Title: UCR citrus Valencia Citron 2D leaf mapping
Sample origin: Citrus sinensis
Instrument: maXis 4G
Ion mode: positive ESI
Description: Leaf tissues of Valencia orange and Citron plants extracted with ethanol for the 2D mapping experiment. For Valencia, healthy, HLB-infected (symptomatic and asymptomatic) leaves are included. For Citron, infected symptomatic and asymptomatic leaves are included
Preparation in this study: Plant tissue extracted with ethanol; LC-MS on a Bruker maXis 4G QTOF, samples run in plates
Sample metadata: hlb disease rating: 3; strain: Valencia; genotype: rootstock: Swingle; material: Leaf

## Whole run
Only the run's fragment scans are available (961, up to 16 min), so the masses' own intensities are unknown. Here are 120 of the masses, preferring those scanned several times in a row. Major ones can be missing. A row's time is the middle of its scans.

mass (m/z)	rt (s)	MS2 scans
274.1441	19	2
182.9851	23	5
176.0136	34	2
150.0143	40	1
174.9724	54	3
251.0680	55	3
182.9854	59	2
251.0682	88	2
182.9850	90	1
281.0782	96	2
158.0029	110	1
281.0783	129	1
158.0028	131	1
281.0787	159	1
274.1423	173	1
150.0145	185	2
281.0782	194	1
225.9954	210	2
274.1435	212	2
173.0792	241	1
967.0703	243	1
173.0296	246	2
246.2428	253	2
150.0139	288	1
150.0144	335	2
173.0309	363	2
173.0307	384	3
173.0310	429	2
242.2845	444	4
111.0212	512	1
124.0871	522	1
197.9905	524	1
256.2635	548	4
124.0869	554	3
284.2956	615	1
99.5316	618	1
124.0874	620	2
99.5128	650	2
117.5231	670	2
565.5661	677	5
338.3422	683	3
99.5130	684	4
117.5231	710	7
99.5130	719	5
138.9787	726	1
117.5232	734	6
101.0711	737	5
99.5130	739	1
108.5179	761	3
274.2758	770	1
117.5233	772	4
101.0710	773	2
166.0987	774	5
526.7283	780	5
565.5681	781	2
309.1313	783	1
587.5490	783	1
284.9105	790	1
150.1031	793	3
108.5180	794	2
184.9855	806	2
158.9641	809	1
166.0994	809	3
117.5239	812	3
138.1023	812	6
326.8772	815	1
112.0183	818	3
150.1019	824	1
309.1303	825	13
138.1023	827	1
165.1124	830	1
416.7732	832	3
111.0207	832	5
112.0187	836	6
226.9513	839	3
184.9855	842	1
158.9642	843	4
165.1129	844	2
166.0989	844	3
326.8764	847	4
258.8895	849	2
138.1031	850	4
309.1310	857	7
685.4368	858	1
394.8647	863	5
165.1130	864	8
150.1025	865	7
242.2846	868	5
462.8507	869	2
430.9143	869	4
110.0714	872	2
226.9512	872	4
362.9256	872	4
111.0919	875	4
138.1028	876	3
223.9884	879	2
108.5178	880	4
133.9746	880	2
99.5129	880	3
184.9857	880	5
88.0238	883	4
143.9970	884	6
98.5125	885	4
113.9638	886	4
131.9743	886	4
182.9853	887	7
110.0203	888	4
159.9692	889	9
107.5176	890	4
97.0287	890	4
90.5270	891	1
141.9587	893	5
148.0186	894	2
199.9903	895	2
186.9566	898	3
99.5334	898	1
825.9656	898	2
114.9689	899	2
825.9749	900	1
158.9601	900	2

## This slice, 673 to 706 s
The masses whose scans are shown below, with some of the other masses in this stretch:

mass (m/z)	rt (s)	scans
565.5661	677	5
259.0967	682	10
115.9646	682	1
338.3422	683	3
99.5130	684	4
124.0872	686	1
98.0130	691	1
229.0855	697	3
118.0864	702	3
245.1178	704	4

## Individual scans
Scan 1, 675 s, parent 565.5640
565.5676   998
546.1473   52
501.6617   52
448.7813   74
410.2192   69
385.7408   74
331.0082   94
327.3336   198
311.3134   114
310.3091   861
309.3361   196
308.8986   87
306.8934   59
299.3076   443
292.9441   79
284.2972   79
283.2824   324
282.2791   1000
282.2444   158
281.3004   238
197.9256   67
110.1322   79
[M+H]+ of C36H72N2O2; probably N-[2-(hexadecanoylamino)ethyl]octadecanamide, CCCCCCCCCCCCCCCCCC(=O)NCCNC(=O)CCCCCCCCCCCCCCC or a near isomer. Likely class: Fatty Acyls. A better scan would help confirm this.
Assigned peaks:
- 282.2444 C17H32NO2+
- 282.2791 C18H36NO+
- 299.3076 C18H39N2O+
- 310.3091 C20H40NO+
- 327.3336 C20H43N2O+
- 565.5676 C36H73N2O2+ (precursor)

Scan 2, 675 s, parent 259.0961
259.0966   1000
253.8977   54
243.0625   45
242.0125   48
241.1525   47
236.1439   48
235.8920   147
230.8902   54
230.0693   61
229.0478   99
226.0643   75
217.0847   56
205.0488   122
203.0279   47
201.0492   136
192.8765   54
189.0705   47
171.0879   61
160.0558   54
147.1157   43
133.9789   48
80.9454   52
Best ion formula, uncertain: C15H15O4+.

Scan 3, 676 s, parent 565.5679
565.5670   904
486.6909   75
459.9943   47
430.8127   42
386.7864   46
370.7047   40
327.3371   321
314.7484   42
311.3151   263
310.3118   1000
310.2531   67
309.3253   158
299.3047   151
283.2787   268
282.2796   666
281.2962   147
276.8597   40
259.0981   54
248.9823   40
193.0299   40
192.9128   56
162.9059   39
Best ion formula, uncertain: C36H73N2O2+.
Ranked candidates for C36H72N2O2 [M+H]+:
- N-[2-(hexadecanoylamino)ethyl]octadecanamide, CCCCCCCCCCCCCCCCCC(=O)NCCNC(=O)CCCCCCCCCCCCCCC 0.20
- N-[4-(hexadecanoylamino)butyl]hexadecanamide, CCCCCCCCCCCCCCCC(=O)NCCCCNC(=O)CCCCCCCCCCCCCCC 0.11
- none of these 0.69
Assigned peaks:
- 281.2962 C18H37N2+
- 282.2796 C18H36NO+
- 299.3047 C18H39N2O+
- 309.3253 C20H41N2+
- 310.3118 C20H40NO+
- 327.3371 C20H43N2O+
- 565.5670 C36H73N2O2+ (precursor)

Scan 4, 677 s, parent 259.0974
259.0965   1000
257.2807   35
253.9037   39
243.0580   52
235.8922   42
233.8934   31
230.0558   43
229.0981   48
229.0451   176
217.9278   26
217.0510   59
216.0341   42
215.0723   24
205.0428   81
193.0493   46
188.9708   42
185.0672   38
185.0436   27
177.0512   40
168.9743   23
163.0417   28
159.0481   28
Ion formula C15H15O4+; adduct and structure open. A better scan would help confirm this.

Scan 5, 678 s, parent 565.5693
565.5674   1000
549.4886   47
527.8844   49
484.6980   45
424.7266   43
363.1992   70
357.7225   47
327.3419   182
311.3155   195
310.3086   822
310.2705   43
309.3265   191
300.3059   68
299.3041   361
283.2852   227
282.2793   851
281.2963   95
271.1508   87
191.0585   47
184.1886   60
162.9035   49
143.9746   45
[M+H]+ of C36H72N2O2; probably N-[2-(hexadecanoylamino)ethyl]octadecanamide, CCCCCCCCCCCCCCCCCC(=O)NCCNC(=O)CCCCCCCCCCCCCCC or a near isomer. Likely class: Fatty Acyls. A better scan would help confirm this.
Assigned peaks:
- 281.2963 C18H37N2+
- 282.2793 C18H36NO+
- 299.3041 C18H39N2O+
- 309.3265 C20H41N2+
- 310.3086 C20H40NO+
- 565.5674 C36H73N2O2+ (precursor)

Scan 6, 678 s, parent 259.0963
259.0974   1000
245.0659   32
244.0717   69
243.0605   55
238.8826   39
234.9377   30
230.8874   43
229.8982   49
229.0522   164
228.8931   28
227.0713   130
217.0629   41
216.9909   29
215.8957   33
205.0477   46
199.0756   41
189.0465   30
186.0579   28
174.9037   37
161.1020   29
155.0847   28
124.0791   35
Best ion formula, uncertain: C15H15O4+.

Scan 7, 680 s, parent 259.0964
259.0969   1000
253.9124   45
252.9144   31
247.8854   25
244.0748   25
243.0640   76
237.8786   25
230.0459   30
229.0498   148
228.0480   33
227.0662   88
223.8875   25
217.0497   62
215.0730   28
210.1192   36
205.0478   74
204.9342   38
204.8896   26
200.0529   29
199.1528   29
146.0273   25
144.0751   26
Ion formula C15H15O4+; adduct and structure open.

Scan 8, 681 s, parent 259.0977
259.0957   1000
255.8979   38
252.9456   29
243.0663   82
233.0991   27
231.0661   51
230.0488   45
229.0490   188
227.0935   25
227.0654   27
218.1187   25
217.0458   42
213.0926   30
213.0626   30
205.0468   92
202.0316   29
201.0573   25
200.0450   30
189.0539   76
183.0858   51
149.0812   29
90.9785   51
Best ion formula, uncertain: C15H15O4+.

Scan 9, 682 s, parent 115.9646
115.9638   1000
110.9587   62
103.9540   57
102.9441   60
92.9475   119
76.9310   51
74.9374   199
Reads as inorganic or metal-containing ion.

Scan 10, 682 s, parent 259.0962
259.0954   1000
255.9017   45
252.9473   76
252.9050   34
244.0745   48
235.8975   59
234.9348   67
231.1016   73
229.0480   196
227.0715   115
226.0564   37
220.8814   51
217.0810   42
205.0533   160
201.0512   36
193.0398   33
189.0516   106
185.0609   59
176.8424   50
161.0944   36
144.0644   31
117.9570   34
Ion formula C15H15O4+; adduct and structure open.

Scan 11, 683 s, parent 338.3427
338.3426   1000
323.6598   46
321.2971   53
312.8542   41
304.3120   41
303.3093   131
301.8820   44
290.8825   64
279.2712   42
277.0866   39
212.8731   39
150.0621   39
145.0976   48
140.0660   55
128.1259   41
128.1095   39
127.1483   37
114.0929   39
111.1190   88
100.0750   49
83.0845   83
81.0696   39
Ion formula C22H44NO+; adduct and structure open. A better scan would help confirm this.

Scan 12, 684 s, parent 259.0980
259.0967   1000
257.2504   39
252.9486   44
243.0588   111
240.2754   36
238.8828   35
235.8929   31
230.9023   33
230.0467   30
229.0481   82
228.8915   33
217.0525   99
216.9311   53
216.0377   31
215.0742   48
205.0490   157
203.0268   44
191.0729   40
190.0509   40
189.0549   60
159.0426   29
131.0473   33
Best ion formula, uncertain: C15H15O4+.

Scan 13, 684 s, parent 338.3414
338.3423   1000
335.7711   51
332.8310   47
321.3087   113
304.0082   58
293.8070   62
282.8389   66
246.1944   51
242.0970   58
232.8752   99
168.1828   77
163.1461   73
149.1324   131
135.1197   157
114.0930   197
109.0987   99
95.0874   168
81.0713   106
Ion formula C22H44NO+; adduct and structure open. A better scan would help confirm this.

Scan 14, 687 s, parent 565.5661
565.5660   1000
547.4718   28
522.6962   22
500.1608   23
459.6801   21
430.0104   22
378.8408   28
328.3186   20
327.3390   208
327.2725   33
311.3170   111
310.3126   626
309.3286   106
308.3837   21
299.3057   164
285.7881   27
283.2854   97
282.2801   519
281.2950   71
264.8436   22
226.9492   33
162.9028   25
[M+H]+ of C36H72N2O2; probably N-[2-(hexadecanoylamino)ethyl]octadecanamide, CCCCCCCCCCCCCCCCCC(=O)NCCNC(=O)CCCCCCCCCCCCCCC or a near isomer.
Assigned peaks:
- 281.2950 C18H37N2+
- 282.2801 C18H36NO+
- 299.3057 C18H39N2O+
- 309.3286 C20H41N2+
- 310.3126 C20H40NO+
- 327.3390 C20H43N2O+
- 565.5660 C36H73N2O2+ (precursor)

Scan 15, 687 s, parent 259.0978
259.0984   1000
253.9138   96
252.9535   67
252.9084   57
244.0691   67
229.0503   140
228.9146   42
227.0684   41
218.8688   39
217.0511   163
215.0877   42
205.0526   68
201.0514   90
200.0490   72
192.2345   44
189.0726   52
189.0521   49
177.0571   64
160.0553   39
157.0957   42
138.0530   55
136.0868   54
Ion formula C15H15O4+; adduct and structure open. A better scan would help confirm this.

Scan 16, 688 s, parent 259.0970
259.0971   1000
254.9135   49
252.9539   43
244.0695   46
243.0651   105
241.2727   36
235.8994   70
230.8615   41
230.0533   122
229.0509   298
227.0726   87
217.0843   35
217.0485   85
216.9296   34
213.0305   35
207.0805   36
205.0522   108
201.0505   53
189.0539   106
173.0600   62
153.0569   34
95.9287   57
Ion C15H15O4+, likely [M+H]+ of C15H14O4; structure open.

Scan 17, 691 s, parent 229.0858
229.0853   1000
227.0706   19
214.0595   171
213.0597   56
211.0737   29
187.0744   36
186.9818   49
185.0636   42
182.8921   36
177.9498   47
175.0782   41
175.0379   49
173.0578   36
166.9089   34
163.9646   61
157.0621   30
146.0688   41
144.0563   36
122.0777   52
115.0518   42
Ion C14H13O3+, likely [M+H]+ of C14H12O3; structure open.

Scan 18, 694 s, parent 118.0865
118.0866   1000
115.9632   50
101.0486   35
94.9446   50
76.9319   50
Best ion formula, uncertain: C5H12NO2+. A better scan would help confirm this.

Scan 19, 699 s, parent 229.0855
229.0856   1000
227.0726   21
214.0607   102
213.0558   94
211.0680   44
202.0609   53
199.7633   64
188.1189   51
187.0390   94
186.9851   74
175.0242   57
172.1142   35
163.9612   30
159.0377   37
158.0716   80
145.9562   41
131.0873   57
Best ion formula, uncertain: C14H13O3+.

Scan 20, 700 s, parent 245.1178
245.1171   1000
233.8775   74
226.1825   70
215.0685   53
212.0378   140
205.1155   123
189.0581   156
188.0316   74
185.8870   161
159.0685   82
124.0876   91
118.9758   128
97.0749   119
Ion formula C15H17O3+; adduct and structure open. A better scan would help confirm this.

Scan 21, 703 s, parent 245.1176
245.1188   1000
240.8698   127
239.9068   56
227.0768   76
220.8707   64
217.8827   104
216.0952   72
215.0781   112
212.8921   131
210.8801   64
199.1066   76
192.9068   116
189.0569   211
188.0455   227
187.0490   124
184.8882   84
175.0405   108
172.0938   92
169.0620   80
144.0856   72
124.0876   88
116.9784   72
Ion formula C15H17O3+; adduct and structure open. A better scan would help confirm this.

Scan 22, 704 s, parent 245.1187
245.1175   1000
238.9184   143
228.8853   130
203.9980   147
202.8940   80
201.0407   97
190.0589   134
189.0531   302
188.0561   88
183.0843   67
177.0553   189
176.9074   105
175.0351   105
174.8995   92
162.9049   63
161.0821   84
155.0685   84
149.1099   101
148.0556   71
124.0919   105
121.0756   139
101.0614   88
Ion formula C15H17O3+; adduct and structure open. A better scan would help confirm this.

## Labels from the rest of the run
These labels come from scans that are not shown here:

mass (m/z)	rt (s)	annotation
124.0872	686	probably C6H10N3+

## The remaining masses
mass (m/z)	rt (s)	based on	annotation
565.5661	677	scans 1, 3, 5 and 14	likely N-[2-(hexadecanoylamino)ethyl]octadecanamide or an isomer, C36H72N2O2 [M+H]+, usually a lab contaminant
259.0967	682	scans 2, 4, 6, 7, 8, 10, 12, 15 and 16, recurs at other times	probably C15H14O4 [M+H]+ (perhaps background, or a peak's tail)
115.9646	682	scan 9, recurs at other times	probably an inorganic or metal-containing ion (perhaps background, or a peak's tail)
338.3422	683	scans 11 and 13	probably C22H44NO+
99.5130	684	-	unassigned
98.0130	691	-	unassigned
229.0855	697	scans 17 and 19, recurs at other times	probably C14H12O3 [M+H]+ (perhaps background, or a peak's tail)
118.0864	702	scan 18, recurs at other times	tentatively C5H12NO2+ (perhaps background, or a peak's tail)
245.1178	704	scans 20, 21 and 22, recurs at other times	probably C15H17O3+ (perhaps background, or a peak's tail)